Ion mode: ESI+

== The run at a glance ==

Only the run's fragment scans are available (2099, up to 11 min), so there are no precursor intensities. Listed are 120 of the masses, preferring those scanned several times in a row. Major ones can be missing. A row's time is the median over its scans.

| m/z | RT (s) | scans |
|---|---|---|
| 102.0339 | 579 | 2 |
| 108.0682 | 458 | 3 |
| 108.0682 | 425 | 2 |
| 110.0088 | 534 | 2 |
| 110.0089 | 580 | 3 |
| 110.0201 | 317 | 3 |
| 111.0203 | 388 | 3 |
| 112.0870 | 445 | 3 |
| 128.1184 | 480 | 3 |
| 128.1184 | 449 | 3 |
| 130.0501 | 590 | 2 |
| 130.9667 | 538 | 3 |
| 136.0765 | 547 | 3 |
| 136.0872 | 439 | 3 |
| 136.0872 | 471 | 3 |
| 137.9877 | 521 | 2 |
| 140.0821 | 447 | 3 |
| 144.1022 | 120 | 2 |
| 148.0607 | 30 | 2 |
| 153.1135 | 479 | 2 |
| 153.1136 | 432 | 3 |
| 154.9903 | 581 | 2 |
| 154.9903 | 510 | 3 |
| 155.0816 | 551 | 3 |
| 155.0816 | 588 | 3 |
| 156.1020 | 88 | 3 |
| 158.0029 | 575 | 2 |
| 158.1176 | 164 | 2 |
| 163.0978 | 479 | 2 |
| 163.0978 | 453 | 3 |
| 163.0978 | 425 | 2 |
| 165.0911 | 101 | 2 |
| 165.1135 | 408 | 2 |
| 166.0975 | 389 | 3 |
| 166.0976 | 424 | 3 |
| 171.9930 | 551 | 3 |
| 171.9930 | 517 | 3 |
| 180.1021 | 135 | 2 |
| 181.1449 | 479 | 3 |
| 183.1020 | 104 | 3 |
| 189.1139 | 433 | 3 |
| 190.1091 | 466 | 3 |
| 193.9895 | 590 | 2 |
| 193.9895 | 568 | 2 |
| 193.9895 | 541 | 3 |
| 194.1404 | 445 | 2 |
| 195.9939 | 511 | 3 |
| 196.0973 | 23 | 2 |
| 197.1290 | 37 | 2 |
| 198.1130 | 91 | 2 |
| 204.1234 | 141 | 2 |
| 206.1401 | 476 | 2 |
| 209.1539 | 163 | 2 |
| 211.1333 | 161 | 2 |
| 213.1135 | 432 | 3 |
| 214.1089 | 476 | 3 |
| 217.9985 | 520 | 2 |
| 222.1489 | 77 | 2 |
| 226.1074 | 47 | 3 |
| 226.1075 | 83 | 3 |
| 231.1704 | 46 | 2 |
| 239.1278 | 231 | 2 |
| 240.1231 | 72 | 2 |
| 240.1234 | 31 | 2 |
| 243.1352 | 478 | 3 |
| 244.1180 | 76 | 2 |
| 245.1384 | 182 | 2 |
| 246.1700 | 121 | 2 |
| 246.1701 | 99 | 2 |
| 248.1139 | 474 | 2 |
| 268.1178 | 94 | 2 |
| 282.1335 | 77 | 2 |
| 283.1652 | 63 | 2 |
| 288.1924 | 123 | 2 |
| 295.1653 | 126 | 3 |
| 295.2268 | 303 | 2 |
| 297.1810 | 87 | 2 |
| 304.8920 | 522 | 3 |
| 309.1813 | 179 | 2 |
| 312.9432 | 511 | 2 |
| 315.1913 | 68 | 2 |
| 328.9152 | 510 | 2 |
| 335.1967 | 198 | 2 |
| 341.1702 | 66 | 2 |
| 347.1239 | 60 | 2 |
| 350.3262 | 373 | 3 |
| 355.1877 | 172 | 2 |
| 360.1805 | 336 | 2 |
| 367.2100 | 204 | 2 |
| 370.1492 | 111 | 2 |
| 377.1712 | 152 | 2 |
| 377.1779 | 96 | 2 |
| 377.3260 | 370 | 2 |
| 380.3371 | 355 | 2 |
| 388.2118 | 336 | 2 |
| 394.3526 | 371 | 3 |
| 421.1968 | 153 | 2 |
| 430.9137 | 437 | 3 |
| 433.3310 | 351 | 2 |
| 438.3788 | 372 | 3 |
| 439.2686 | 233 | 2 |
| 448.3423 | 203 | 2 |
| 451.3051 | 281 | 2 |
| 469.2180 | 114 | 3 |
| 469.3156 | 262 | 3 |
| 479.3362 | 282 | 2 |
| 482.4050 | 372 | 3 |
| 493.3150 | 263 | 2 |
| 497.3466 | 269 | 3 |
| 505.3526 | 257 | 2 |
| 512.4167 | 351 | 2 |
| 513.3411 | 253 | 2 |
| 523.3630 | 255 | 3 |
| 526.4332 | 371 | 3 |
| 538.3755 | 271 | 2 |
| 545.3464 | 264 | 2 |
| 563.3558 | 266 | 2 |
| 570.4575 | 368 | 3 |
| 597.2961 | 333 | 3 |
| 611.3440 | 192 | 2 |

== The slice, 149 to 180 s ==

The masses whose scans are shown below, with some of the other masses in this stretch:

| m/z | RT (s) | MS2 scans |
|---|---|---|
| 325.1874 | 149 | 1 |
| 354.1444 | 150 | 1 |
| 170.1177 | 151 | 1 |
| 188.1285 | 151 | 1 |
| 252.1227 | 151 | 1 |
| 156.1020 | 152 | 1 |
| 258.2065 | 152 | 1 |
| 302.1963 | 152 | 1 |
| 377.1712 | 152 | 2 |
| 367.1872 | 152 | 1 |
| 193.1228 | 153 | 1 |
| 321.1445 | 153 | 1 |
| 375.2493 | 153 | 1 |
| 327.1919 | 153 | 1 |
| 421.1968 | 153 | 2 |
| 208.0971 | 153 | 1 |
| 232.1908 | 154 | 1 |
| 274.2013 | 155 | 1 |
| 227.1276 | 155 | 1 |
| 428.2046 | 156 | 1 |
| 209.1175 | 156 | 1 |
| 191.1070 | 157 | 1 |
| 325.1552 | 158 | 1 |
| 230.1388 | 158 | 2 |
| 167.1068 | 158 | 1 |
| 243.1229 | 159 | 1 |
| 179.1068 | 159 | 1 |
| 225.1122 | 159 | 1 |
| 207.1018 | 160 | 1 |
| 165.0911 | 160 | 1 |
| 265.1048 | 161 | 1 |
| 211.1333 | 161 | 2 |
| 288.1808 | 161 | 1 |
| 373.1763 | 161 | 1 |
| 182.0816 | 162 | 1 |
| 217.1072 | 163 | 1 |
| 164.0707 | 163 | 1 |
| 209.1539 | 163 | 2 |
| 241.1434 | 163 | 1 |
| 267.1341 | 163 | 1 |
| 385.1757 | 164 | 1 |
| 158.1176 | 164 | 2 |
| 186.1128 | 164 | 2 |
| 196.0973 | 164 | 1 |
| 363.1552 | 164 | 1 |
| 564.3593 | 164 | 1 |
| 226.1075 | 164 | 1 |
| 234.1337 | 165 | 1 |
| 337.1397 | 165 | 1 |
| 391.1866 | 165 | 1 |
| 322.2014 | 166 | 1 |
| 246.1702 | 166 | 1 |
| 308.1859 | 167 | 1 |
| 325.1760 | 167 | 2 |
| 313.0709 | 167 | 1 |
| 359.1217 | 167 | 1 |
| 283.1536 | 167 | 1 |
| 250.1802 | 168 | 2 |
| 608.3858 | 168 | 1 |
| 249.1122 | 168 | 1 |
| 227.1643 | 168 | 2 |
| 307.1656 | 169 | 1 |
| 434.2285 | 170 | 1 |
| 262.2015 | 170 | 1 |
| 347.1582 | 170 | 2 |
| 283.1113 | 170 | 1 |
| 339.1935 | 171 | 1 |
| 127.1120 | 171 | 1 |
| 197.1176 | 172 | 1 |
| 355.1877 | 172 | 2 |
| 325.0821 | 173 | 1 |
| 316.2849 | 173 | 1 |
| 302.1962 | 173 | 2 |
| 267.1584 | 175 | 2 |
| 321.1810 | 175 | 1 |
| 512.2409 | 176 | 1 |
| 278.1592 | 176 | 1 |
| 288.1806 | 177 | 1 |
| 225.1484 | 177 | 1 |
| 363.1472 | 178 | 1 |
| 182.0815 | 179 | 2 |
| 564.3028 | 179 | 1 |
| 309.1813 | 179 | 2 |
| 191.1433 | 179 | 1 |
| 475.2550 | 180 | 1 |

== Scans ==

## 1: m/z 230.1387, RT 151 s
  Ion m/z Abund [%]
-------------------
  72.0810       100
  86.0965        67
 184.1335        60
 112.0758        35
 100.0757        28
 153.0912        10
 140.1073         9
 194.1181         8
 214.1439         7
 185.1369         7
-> Likely formula C11H19NO4 ([M+H]+, ion C11H20NO4+). Likely class: Carboxylic acids and derivatives.
Annotated peaks:
  72.0810 C4H10N+ (C7H10O4 lost)
  86.0965 C5H12N+ (C6H8O4 lost)
  100.0757 C5H10NO+ (C6H10O3 lost)
  112.0758 C6H10NO+ (C5H10O3 lost)
  140.1073 C8H14NO+ (C3H6O3 lost)
  153.0912 C9H13O2+ (C2H7NO2 lost)
  184.1335 C10H18NO2+ (CH2O2 lost)
  194.1181 C11H16NO2+ (2 H2O lost)
Structure candidates for C11H19NO4 [M+H]+, most likely first:
  9% CCC(C)C(=O)C(=O)NC(C(=O)O)C(C)C (in silico)
  7% 3-methyl-2-(5-oxohexanoylamino)butanoic acid, CC(=O)CCCC(=O)NC(C(=O)O)C(C)C
  84% none of these

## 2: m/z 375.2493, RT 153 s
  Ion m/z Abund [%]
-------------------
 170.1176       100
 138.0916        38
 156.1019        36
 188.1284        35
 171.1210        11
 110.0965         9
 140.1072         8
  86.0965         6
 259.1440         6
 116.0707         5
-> The ion is C18H35N2O6+.
Annotated peaks:
  86.0965 C5H12N+
  110.0965 C7H12N+
  116.0707 C5H10NO2+
  138.0916 C8H12NO+
  140.1072 C8H14NO+
  156.1019 C8H14NO2+
  170.1176 C9H16NO2+
  188.1284 C9H18NO3+ (C9H17NO3 lost)
  259.1440 C15H19N2O2+

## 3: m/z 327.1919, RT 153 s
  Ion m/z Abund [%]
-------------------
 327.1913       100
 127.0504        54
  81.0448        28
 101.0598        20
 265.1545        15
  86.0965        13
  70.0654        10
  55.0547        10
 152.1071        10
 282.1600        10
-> Tentative composition C16H27N2O5+.
Annotated peaks:
  55.0547 C4H7+
  70.0654 C4H8N+
  81.0448 C4H5N2+
  86.0965 C5H12N+
  101.0598 C5H9O2+
  127.0504 C5H7N2O2+
  152.1071 C9H14NO+ (C7H13NO4 lost)
  265.1545 C14H21N2O3+ (C2H6O2 lost)
  327.1913 precursor

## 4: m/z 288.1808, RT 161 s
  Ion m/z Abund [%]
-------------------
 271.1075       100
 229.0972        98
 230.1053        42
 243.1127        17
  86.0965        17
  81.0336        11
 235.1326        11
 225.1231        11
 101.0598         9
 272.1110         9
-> The ion is C14H26NO5+. This scan alone may not settle the call. Some main peaks are unassigned, so the spectrum may be mixed.

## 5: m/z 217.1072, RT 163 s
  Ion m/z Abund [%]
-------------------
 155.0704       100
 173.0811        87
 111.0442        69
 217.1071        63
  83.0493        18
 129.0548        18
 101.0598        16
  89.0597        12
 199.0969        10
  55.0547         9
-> The ion is C10H17O5+.
Annotated peaks:
  55.0547 C4H7+ (C6H10O5 lost)
  83.0493 C5H7O+ (C5H10O4 lost)
  89.0597 C4H9O2+ (C6H8O3 lost)
  101.0598 C5H9O2+ (C5H8O3 lost)
  111.0442 C6H7O2+ (C4H10O3 lost)
  129.0548 C6H9O3+ (C4H8O2 lost)
  155.0704 C8H11O3+ (C2H6O2 lost)
  173.0811 C8H13O4+ (C2H4O lost)
  199.0969 C10H15O4+ (H2O lost)
  217.1071 precursor

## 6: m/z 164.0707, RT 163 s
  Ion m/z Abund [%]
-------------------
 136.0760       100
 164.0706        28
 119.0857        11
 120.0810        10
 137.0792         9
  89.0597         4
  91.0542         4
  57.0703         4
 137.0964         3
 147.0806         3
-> The ion is C9H10NO2+.
Annotated peaks:
  91.0542 C7H7+ (C2H3NO2 lost)
  120.0810 C8H10N+ (CO2 lost)
  136.0760 C8H10NO+ (CO lost)
  164.0706 precursor

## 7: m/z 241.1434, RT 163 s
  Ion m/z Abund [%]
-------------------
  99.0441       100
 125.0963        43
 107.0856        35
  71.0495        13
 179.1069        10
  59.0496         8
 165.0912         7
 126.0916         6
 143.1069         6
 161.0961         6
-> Likely formula C13H20O4 ([M+H]+, ion C13H21O4+).
Annotated peaks:
  59.0496 C3H7O+ (C10H14O3 lost)
  71.0495 C4H7O+ (C9H14O3 lost)
  99.0441 C5H7O2+ (C8H14O2 lost)
  107.0856 C8H11+ (C5H10O4 lost)
  125.0963 C8H13O+ (C5H8O3 lost)
  143.1069 C8H15O2+ (C5H6O2 lost)
  161.0961 C11H13O+
  165.0912 C10H13O2+ (C3H8O2 lost)
  179.1069 C11H15O2+ (C2H6O2 lost)
Structure candidates for C13H20O4 [M+H]+, most likely first:
  13% 6,6-dimethylundecane-2,5,7,10-tetrone, CC(=O)CCC(=O)C(C)(C)C(=O)CCC(C)=O (in silico)
  8% tridecane-2,5,9,12-tetrone, CC(=O)CCC(=O)CCCC(=O)CCC(C)=O
  3% CC12CCC3(OO1)C(C)(C)CCC(=O)C3(C)O2
  76% none of these

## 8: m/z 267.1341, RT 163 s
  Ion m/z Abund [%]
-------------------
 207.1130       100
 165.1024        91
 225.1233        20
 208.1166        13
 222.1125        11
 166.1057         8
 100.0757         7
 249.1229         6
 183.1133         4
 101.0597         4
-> Likely formula C13H18N2O4 ([M+H]+, ion C13H19N2O4+).
Annotated peaks:
  100.0757 C5H10NO+ (C8H9NO3 lost)
  101.0597 C5H9O2+ (C8H10N2O2 lost)
  165.1024 C9H13N2O+ (C4H6O3 lost)
  183.1133 C9H15N2O2+ (C4H4O2 lost)
  207.1130 C11H15N2O2+ (C2H4O2 lost)
  222.1125 C12H16NO3+ (CH3NO lost)
  225.1233 C11H17N2O3+ (C2H2O lost)
  249.1229 C13H17N2O3+ (H2O lost)

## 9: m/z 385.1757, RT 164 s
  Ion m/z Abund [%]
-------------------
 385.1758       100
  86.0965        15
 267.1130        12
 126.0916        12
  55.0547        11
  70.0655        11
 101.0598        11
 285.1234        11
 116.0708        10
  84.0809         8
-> Tentative composition C21H25N2O5+.
Annotated peaks:
  55.0547 C4H7+
  70.0655 C4H8N+
  84.0809 C5H10N+
  86.0965 C5H12N+
  101.0598 C5H9O2+
  116.0708 C5H10NO2+
  126.0916 C7H12NO+
  267.1130 C16H15N2O2+ (C5H10O3 lost)
  285.1234 C16H17N2O3+ (C5H8O2 lost)
  385.1758 precursor

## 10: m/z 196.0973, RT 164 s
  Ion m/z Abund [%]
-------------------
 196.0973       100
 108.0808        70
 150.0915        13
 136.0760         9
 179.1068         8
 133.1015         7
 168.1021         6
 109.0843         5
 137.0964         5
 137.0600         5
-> Likely formula C10H13NO3 ([M+H]+, ion C10H14NO3+).
Annotated peaks:
  108.0808 C7H10N+ (C3H4O3 lost)
  136.0760 C8H10NO+ (C2H4O2 lost)
  137.0600 C8H9O2+ (C2H5NO lost)
  137.0964 C9H13O+ (CHNO2 lost)
  150.0915 C9H12NO+ (CH2O2 lost)
  168.1021 C9H14NO2+ (CO lost)
  196.0973 precursor

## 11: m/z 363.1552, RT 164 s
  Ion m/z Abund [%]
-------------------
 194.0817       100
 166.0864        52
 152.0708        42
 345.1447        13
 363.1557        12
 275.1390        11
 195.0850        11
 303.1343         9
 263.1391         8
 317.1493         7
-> Likely formula C18H22N2O6 ([M+H]+, ion C18H23N2O6+).
Annotated peaks:
  152.0708 C8H10NO2+
  166.0864 C9H12NO2+ (C9H11NO4 lost)
  194.0817 C10H12NO3+ (C8H11NO3 lost)
  263.1391 C14H19N2O3+ (C4H4O3 lost)
  275.1390 C15H19N2O3+ (C3H4O3 lost)
  303.1343 C16H19N2O4+ (C2H4O2 lost)
  317.1493 C17H21N2O4+ (CH2O2 lost)
  345.1447 C18H21N2O5+ (H2O lost)
  363.1557 precursor

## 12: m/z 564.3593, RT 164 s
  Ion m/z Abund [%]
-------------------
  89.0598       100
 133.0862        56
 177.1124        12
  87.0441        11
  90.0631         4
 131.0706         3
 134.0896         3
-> Putatively dodecaethylene glycol (C24H50O13, [M+NH4]+): OCCOCCOCCOCCOCCOCCOCCOCCOCCOCCOCCOCCO. Class: Organic oxygen compounds > Organooxygen compounds.
Annotated peaks:
  87.0441 C4H7O2+
  89.0598 C4H9O2+ (piece *CCOCCO)
  131.0706 C6H11O3+
  133.0862 C6H13O3+ (piece *CCOCCOCCO)
  177.1124 C8H17O4+ (piece *CCOCCOCCOCCO)

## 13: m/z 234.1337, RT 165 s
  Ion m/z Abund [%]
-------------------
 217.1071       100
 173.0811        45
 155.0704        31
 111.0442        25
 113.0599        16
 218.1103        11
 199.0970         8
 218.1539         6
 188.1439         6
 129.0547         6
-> The ion is C10H20NO5+.
Annotated peaks:
  111.0442 C6H7O2+
  113.0599 C6H9O2+ (C4H11NO3 lost)
  129.0547 C6H9O3+ (C4H11NO2 lost)
  155.0704 C8H11O3+
  173.0811 C8H13O4+ (C2H7NO lost)
  199.0970 C10H15O4+ (H2O + NH3 lost)
  217.1071 C10H17O5+ (NH3 lost)

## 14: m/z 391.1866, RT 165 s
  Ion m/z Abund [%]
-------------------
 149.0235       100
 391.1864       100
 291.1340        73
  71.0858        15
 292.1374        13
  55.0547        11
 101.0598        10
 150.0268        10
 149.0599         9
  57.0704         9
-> Candidate ion formulas, none certain: C20H27N2O6+ 0.64. Assuming C20H27N2O6+: assigned ions: 291.1340 C15H19N2O4+, 149.0599 C9H9O2+, 149.0235 C8H5O3+, 101.0598 C5H9O2+, 71.0858 C5H11+, 57.0704 C4H9+, 55.0547 C4H7+.

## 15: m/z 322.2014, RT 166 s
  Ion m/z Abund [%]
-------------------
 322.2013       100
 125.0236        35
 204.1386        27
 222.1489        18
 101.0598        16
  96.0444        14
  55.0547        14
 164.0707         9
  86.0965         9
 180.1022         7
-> The ion is C18H28NO4+.
Annotated peaks:
  55.0547 C4H7+
  86.0965 C5H12N+
  96.0444 C5H6NO+
  101.0598 C5H9O2+
  125.0236 C6H5O3+ (C12H23NO lost)
  164.0707 C9H10NO2+ (C9H18O2 lost)
  180.1022 C10H14NO2+ (C8H14O2 lost)
  204.1386 C13H18NO+ (C5H10O3 lost)
  222.1489 C13H20NO2+ (C5H8O2 lost)
  322.2013 precursor

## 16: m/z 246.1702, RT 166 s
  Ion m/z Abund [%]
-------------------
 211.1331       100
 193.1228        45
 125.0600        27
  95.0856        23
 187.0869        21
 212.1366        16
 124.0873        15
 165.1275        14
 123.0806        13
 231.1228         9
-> Likely formula C12H20O4 ([M+NH4]+, ion C12H24NO4+).
Annotated peaks:
  95.0856 C7H11+ (C5H13NO4 lost)
  123.0806 C8H11O+
  125.0600 C7H9O2+
  165.1275 C11H17O+
  193.1228 C12H17O2+ (2 H2O + NH3 lost)
  211.1331 C12H19O3+ (H2O + NH3 lost)

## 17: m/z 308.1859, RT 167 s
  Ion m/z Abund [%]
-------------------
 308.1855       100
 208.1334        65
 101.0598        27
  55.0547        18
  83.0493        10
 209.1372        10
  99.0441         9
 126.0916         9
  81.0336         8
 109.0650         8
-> The ion is C17H26NO4+.
Annotated peaks:
  55.0547 C4H7+
  81.0336 C5H5O+
  83.0493 C5H7O+
  99.0441 C5H7O2+
  101.0598 C5H9O2+
  109.0650 C7H9O+ (C10H17NO3 lost)
  126.0916 C7H12NO+ (C10H14O3 lost)
  208.1334 C12H18NO2+ (C5H8O2 lost)
  308.1855 precursor

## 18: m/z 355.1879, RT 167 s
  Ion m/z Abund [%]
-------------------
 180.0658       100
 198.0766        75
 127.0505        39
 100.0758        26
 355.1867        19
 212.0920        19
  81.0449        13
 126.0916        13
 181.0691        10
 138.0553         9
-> Tentative composition C17H27N2O6+. This scan alone may not settle the call.
Annotated peaks:
  81.0449 C4H5N2+
  100.0758 C5H10NO+
  126.0916 C7H12NO+
  127.0505 C5H7N2O2+
  138.0553 C7H8NO2+
  180.0658 C9H10NO3+ (C8H17NO3 lost)
  198.0766 C9H12NO4+ (C8H15NO2 lost)
  212.0920 C10H14NO4+ (C7H13NO2 lost)
  355.1867 precursor

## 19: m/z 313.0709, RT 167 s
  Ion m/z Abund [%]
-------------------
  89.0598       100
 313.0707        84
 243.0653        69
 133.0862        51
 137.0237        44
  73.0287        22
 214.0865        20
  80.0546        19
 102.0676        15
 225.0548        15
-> By mass alone: 133.0862 C6H13O3+, 89.0598 C4H9O2+, 73.0287 C3H5O2+.

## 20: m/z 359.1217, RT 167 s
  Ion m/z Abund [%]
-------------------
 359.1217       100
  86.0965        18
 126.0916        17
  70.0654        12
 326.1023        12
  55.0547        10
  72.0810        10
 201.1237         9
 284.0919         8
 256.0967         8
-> By mass alone: 126.0916 C7H12NO+, 86.0965 C5H12N+, 72.0810 C4H10N+, 70.0654 C4H8N+, 55.0547 C4H7+. Candidate ion formulas, none certain: C16H20N2NaO6+ 0.21.

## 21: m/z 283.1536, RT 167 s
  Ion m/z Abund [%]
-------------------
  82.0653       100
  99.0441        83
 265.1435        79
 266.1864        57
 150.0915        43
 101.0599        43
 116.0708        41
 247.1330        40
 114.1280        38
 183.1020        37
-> Precursor loses H2O to 265.1435, 2 H2O to 247.1330. By mass alone: 150.0915 C9H12NO+, 116.0708 C5H10NO2+, 114.1280 C7H16N+, 101.0599 C5H9O2+, 99.0441 C5H7O2+, 82.0653 C5H8N+.

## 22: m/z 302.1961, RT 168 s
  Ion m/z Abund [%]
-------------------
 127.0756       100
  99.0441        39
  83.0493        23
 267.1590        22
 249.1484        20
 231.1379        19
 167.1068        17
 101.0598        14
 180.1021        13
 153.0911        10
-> Likely formula C15H24O5 ([M+NH4]+, ion C15H28NO5+).
Annotated peaks:
  83.0493 C5H7O+
  99.0441 C5H7O2+
  101.0598 C5H9O2+
  127.0756 C7H11O2+ (C8H17NO3 lost)
  153.0911 C9H13O2+ (C6H15NO3 lost)
  167.1068 C10H15O2+ (C5H13NO3 lost)
  231.1379 C15H19O2+
  249.1484 C15H21O3+ (2 H2O + NH3 lost)
  267.1590 C15H23O4+ (H2O + NH3 lost)
Structure candidates for C15H24O5 [M+NH4]+, most likely first:
  15% 14-hydroxypentadecane-2,5,8,11-tetrone, CC(=O)CCC(=O)CCC(=O)CCC(=O)CCC(C)O
  85% none of these

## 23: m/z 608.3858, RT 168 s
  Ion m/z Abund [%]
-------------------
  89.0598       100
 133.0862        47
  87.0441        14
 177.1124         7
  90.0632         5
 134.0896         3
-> Tentative: HO-PEG13-OH (C26H54O14, [M+NH4]+), O(CCOCCOCCOCCO)CCOCCOCCOCCOCCOCCOCCOCCOCCO, or a close isomer.
Annotated peaks:
  87.0441 C4H7O2+
  89.0598 C4H9O2+
  133.0862 C6H13O3+
  177.1124 C8H17O4+

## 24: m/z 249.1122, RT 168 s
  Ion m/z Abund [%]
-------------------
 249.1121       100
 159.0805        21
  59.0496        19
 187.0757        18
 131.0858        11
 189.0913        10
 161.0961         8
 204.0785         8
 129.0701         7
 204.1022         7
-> The ion is C14H17O4+.
Annotated peaks:
  59.0496 C3H7O+ (C11H10O3 lost)
  129.0701 C10H9+ (C4H8O4 lost)
  131.0858 C10H11+ (C4H6O4 lost)
  159.0805 C11H11O+ (C3H6O3 lost)
  161.0961 C11H13O+ (C3H4O3 lost)
  187.0757 C12H11O2+ (C2H6O2 lost)
  189.0913 C12H13O2+ (C2H4O2 lost)
  204.0785 C12H12O3+•
  249.1121 precursor

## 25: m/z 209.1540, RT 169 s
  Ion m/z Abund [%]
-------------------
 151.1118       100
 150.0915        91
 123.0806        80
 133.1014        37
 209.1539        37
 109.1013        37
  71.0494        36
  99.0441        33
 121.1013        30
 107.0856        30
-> Likely formula C13H20O2 ([M+H]+, ion C13H21O2+).
Annotated peaks:
  71.0494 C4H7O+ (C9H14O lost)
  99.0441 C5H7O2+ (C8H14 lost)
  107.0856 C8H11+ (C5H10O2 lost)
  109.1013 C8H13+ (C5H8O2 lost)
  121.1013 C9H13+ (C4H8O2 lost)
  123.0806 C8H11O+ (C5H10O lost)
  133.1014 C10H13+ (C3H8O2 lost)
  151.1118 C10H15O+ (C3H6O lost)
  209.1539 precursor
Structure candidates for C13H20O2 [M+H]+, most likely first:
  22% CC(=O)C=CC12OC1(C)CCCC2(C)C
  9% 3,5,5-trimethyl-4-(3-oxobutyl)cyclohex-2-en-1-one, CC(=O)CCC1C(C)=CC(=O)CC1(C)C
  69% none of these

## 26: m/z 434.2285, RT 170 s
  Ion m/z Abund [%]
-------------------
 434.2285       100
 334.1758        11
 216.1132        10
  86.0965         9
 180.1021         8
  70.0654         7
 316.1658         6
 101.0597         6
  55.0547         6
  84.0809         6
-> Tentative composition C22H32N3O6+. This ion alone may not settle the call.
Annotated peaks:
  55.0547 C4H7+
  70.0654 C4H8N+
  84.0809 C5H10N+
  86.0965 C5H12N+
  101.0597 C5H9O2+
  180.1021 C10H14NO2+
  216.1132 C12H14N3O+
  316.1658 C17H22N3O3+ (C5H10O3 lost)
  334.1758 C17H24N3O4+ (C5H8O2 lost)
  434.2285 precursor

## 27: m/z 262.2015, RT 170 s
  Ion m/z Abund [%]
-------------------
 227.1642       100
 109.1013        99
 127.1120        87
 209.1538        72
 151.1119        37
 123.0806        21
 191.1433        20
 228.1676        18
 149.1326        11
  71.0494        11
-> Likely formula C13H24O4 ([M+NH4]+, ion C13H28NO4+).
Annotated peaks:
  71.0494 C4H7O+ (C9H21NO3 lost)
  109.1013 C8H13+
  123.0806 C8H11O+
  127.1120 C8H15O+ (C5H13NO3 lost)
  149.1326 C11H17+
  151.1119 C10H15O+
  191.1433 C13H19O+
  209.1538 C13H21O2+ (2 H2O + NH3 lost)
  227.1642 C13H23O3+ (H2O + NH3 lost)
Structure candidates for C13H24O4 [M+NH4]+, most likely first:
  11% CC(=O)CCC(O)C1(C)CCC(C(C)(C)O)O1
  89% none of these

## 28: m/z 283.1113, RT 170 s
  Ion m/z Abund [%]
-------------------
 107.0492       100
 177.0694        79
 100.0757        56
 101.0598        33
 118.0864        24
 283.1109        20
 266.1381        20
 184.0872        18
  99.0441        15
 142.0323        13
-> Tentative composition C13H19N2O3S+.
Annotated peaks:
  99.0441 C5H7O2+ (C8H12N2OS lost)
  100.0757 C5H10NO+ (C8H9NO2S lost)
  101.0598 C5H9O2+ (C8H10N2OS lost)
  107.0492 C7H7O+ (C6H12N2O2S lost)
  118.0864 C5H12NO2+ (C8H7NOS lost)
  142.0323 C6H8NOS+ (C7H11NO2 lost)
  177.0694 C6H13N2O2S+ (C7H6O lost)
  283.1109 precursor

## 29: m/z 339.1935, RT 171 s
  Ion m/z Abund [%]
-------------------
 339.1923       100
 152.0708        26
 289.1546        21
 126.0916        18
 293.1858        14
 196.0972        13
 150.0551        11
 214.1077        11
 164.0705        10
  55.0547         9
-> By mass alone: 152.0708 C8H10NO2+, 126.0916 C7H12NO+, 55.0547 C4H7+.

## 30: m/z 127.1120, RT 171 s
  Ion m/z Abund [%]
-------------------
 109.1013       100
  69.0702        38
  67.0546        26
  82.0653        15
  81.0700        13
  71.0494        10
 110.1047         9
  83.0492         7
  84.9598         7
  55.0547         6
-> The ion is C8H15O+.
Annotated peaks:
  55.0547 C4H7+ (C4H8O lost)
  67.0546 C5H7+ (C3H8O lost)
  69.0702 C5H9+ (C3H6O lost)
  71.0494 C4H7O+ (C4H8 lost)
  81.0700 C6H9+ (C2H6O lost)
  83.0492 C5H7O+ (C3H8 lost)
  109.1013 C8H13+ (H2O lost)
Structure candidates for C8H14O [M+H]+, most likely first:
  17% sulcatone, CC(=O)CCC=C(C)C
  5% 5-Octen-2-one, CCC=CCCC(C)=O
  5% 5-Methyl-5-hepten-2-one, CC=C(C)CCC(C)=O
  73% none of these

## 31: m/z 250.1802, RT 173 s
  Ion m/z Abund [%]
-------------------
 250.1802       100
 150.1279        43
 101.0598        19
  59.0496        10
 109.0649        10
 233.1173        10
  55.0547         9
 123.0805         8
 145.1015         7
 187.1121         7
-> Likely formula C15H23NO2 ([M+H]+, ion C15H24NO2+).
Annotated peaks:
  55.0547 C4H7+ (C11H17NO2 lost)
  59.0496 C3H7O+ (C12H17NO lost)
  101.0598 C5H9O2+ (C10H15N lost)
  109.0649 C7H9O+ (C8H15NO lost)
  123.0805 C8H11O+ (C7H13NO lost)
  145.1015 C11H13+ (C4H11NO2 lost)
  150.1279 C10H16N+ (C5H8O2 lost)
  187.1121 C13H15O+
  250.1802 precursor

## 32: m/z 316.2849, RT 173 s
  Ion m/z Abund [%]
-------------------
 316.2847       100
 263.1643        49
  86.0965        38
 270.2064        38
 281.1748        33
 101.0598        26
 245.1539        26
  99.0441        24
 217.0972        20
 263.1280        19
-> Tentative composition C18H38NO3+. This spectrum alone may not be enough to confirm it.

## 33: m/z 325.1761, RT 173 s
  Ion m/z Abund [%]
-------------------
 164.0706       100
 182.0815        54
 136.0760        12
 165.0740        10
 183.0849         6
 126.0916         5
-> Tentative composition C16H25N2O5+. This ion alone may not settle the call.
Annotated peaks:
  126.0916 C7H12NO+ (C9H13NO4 lost)
  136.0760 C8H10NO+ (C8H15NO4 lost)
  164.0706 C9H10NO2+ (C7H15NO3 lost)
  182.0815 C9H12NO3+ (C7H13NO2 lost)

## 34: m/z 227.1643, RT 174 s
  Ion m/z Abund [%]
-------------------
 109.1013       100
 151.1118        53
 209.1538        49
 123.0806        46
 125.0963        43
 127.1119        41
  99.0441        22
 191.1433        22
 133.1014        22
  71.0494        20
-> Comes out with scan 27, and together they fit one molecule, C13H24O4, as [M+NH4]+ there and [M+H-H2O]+ here. That would make the ion C13H23O3+.
Annotated peaks:
  71.0494 C4H7O+ (C9H16O2 lost)
  99.0441 C5H7O2+ (C8H16O lost)
  109.1013 C8H13+ (C5H10O3 lost)
  123.0806 C8H11O+ (C5H12O2 lost)
  127.1119 C8H15O+ (C5H8O2 lost)
  133.1014 C10H13+
  151.1118 C10H15O+ (C3H8O2 lost)
  191.1433 C13H19O+ (2 H2O lost)
  209.1538 C13H21O2+ (H2O lost)

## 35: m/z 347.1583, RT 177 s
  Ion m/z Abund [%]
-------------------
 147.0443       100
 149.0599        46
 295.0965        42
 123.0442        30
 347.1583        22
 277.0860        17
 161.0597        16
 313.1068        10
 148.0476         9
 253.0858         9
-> By mass alone: 123.0442 C7H7O2+.

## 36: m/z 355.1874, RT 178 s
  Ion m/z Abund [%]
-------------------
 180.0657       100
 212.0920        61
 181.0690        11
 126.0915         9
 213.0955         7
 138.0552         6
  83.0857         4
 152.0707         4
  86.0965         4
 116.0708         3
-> By mass alone: 138.0552 C7H8NO2+, 126.0915 C7H12NO+. Candidate ion formulas, none certain: C17H27N2O6+ 0.28.

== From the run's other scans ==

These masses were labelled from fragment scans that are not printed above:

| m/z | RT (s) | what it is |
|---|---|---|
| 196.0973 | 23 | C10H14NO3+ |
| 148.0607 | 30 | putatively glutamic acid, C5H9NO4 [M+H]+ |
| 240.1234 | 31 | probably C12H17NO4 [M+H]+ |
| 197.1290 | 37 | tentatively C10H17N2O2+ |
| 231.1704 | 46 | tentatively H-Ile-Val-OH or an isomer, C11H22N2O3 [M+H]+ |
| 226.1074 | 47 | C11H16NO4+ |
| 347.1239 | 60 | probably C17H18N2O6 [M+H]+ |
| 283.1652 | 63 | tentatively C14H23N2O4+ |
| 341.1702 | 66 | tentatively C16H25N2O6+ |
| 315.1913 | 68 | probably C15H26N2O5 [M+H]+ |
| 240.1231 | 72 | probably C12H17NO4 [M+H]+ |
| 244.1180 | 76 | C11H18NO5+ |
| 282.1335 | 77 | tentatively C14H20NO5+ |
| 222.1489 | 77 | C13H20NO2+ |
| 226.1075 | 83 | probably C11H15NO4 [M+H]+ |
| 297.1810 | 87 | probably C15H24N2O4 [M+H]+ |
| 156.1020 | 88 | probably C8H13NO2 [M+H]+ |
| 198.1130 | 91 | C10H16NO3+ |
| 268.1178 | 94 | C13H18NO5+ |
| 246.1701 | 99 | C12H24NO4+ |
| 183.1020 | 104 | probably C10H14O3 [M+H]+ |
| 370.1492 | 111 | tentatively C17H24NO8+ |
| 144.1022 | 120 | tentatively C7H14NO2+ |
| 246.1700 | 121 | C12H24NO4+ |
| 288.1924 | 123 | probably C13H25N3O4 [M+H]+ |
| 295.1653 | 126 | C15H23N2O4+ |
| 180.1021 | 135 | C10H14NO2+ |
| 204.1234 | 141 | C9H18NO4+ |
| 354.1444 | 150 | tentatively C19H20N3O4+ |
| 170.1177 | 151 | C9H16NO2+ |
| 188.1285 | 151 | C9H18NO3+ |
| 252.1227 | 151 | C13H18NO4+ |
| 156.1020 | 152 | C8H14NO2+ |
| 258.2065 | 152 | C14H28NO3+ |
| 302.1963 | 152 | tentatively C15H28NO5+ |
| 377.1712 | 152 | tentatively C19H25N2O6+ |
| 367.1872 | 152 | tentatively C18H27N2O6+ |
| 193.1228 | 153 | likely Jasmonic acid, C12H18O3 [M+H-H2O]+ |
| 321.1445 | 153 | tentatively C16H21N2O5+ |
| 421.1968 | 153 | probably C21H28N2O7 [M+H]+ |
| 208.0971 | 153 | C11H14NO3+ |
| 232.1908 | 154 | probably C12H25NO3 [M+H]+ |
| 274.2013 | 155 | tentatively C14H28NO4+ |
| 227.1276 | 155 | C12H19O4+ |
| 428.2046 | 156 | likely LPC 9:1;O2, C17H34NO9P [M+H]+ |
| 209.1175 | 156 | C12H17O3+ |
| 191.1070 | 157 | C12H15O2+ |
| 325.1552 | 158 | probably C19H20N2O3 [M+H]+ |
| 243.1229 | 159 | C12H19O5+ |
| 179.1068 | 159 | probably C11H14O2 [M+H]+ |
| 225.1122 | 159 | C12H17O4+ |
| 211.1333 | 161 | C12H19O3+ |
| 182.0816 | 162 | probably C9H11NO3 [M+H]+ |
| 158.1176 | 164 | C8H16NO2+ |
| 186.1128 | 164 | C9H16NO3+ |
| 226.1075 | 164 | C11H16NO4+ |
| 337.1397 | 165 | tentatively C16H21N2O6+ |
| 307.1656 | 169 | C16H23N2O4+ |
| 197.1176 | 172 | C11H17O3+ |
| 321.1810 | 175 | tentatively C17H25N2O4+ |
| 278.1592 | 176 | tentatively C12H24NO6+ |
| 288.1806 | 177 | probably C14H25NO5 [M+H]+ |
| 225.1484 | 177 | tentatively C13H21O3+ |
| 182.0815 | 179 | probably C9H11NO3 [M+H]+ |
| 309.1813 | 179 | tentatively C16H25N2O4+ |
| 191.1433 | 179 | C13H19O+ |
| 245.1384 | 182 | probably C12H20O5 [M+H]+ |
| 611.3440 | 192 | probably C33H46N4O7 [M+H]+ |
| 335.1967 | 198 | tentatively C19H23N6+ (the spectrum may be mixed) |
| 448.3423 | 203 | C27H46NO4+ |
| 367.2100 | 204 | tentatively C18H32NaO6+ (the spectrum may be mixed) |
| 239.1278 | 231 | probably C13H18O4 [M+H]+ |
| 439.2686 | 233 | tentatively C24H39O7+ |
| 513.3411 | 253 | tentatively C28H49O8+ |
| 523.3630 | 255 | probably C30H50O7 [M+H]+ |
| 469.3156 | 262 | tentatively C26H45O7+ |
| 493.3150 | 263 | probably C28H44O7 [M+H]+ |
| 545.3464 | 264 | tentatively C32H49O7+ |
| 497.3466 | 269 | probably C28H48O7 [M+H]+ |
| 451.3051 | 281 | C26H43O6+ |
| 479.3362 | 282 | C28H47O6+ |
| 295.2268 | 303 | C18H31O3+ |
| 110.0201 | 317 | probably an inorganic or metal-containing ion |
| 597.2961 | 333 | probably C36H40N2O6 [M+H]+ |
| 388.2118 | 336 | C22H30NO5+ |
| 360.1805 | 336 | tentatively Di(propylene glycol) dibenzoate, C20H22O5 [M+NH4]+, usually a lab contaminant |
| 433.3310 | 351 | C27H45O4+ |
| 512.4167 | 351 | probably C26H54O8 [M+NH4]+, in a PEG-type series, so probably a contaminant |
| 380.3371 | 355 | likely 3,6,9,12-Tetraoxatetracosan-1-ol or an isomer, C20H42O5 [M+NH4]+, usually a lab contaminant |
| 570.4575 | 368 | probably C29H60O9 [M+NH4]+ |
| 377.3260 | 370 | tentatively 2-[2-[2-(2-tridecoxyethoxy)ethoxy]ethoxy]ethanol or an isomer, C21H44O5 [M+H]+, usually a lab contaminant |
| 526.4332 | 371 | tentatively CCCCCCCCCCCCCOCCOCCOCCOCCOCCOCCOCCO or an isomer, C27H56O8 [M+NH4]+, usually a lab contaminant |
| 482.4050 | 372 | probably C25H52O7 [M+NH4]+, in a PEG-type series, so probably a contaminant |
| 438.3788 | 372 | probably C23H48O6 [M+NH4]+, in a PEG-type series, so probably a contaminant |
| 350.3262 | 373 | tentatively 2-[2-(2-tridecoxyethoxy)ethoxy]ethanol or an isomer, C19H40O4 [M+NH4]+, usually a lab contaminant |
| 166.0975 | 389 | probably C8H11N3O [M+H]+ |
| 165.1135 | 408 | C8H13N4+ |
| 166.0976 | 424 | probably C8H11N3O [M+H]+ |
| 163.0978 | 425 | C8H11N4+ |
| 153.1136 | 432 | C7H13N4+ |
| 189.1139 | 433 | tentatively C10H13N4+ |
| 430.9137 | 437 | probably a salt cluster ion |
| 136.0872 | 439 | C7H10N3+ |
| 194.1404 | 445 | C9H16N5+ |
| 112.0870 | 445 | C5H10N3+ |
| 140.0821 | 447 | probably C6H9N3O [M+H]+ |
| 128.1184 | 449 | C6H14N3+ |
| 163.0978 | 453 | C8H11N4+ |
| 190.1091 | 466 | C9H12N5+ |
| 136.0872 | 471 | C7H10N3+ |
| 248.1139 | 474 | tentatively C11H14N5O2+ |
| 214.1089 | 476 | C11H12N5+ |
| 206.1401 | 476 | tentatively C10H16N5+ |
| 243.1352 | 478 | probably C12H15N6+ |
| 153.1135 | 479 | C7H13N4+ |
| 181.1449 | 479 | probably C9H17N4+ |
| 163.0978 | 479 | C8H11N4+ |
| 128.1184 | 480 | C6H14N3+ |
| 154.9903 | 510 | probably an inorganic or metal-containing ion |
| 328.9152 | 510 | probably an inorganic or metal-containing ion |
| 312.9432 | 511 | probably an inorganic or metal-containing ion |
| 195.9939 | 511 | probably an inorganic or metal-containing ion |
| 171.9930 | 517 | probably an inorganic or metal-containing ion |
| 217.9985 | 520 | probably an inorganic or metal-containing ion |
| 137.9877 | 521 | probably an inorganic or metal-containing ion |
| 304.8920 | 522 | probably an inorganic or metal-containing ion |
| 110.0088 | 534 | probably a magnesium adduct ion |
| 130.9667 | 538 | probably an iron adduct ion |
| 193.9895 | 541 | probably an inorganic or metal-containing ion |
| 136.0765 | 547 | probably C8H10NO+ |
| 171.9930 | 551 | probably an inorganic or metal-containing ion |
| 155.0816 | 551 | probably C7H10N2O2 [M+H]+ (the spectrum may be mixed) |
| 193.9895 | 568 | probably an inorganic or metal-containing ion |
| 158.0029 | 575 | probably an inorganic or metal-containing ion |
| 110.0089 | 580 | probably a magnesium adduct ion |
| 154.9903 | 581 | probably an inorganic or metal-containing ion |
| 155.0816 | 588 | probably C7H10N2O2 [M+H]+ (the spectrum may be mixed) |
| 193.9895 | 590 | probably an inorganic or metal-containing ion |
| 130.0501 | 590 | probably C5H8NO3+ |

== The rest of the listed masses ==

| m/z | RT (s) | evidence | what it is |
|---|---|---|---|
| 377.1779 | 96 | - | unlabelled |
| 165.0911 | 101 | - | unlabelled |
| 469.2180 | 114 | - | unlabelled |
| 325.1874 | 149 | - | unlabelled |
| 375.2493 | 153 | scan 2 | C18H35N2O6+ |
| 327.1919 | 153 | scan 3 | tentatively C16H27N2O5+ |
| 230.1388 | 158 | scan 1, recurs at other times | probably C11H19NO4 [M+H]+ (perhaps background, or a peak's tail) |
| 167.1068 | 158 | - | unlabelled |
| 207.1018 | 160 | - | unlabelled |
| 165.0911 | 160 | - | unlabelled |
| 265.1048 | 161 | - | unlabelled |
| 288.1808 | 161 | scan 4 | probably C14H26NO5+ (the spectrum may be mixed) |
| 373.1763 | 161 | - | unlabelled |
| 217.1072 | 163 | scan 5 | C10H17O5+ |
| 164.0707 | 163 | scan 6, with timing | probably [M+H-H2O]+ of the molecule that gives 182.0816 (C9H11NO3) |
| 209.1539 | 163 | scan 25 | probably C13H20O2 [M+H]+ |
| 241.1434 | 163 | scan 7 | probably C13H20O4 [M+H]+ |
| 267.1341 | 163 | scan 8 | probably C13H18N2O4 [M+H]+ |
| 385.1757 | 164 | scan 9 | tentatively C21H25N2O5+ |
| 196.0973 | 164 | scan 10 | probably C10H13NO3 [M+H]+ |
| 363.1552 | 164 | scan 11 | probably C18H22N2O6 [M+H]+ |
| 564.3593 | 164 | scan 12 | putatively dodecaethylene glycol, C24H50O13 [M+NH4]+, usually a lab contaminant |
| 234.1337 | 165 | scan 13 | C10H20NO5+ |
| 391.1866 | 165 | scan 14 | unlabelled |
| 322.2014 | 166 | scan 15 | C18H28NO4+ |
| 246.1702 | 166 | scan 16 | probably C12H20O4 [M+NH4]+ |
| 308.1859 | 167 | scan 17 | C17H26NO4+ |
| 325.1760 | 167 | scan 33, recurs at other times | tentatively C16H25N2O5+ (perhaps background, or a peak's tail) |
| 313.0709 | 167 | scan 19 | unlabelled |
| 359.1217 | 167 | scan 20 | unlabelled |
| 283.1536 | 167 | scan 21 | unlabelled |
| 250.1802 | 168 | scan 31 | probably C15H23NO2 [M+H]+ |
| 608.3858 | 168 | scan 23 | tentatively HO-PEG13-OH or an isomer, C26H54O14 [M+NH4]+, usually a lab contaminant |
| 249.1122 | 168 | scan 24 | C14H17O4+ |
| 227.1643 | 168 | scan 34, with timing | probably [M+H-H2O]+ of the molecule that gives 262.2015 (C13H24O4) |
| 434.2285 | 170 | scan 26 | tentatively C22H32N3O6+ |
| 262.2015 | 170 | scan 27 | probably C13H24O4 [M+NH4]+ |
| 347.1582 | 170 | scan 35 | unlabelled |
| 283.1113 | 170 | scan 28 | tentatively C13H19N2O3S+ |
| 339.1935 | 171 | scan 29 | unlabelled |
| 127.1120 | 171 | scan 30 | C8H15O+ |
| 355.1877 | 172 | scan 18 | tentatively C17H27N2O6+ |
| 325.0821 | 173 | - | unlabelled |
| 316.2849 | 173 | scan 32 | tentatively C18H38NO3+ |
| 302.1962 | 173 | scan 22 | probably C15H24O5 [M+NH4]+ |
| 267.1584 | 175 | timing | probably [M+H-H2O]+ of the molecule that gives 302.1962 (C15H24O5) |
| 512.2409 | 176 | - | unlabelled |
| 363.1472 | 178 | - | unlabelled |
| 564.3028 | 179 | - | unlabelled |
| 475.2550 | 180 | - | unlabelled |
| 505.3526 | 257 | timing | probably [M+H-H2O]+ of the molecule that gives 523.3630 (C30H50O7) |
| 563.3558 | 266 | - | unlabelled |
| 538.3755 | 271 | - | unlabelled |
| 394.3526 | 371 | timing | probably [M+NH4]+ of the molecule that gives 377.3260 (C21H44O5), usually a lab contaminant |
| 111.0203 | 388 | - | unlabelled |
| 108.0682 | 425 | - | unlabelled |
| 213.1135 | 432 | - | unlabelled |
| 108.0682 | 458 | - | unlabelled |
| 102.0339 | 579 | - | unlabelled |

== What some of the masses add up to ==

- At 162 s, 2 masses probably come from one molecule, C9H11NO3: 182.0816 [M+H]+ and 164.0707 [M+H-H2O]+.
- At 170 s, 2 masses probably come from one molecule, C13H24O4: 262.2015 [M+NH4]+ and 227.1643 [M+H-H2O]+.
- At 173 s, 2 masses probably come from one molecule, C15H24O5: 302.1962 [M+NH4]+ and 267.1584 [M+H-H2O]+.
- At 255 s, 2 masses probably come from one molecule, C30H50O7: 523.3630 [M+H]+ and 505.3526 [M+H-H2O]+.
- At 370 s, 2 masses probably come from one molecule, tentatively 2-[2-[2-(2-tridecoxyethoxy)ethoxy]ethoxy]ethanol or an isomer (C21H44O5), usually a lab contaminant: 377.3260 [M+H]+ and 394.3526 [M+NH4]+.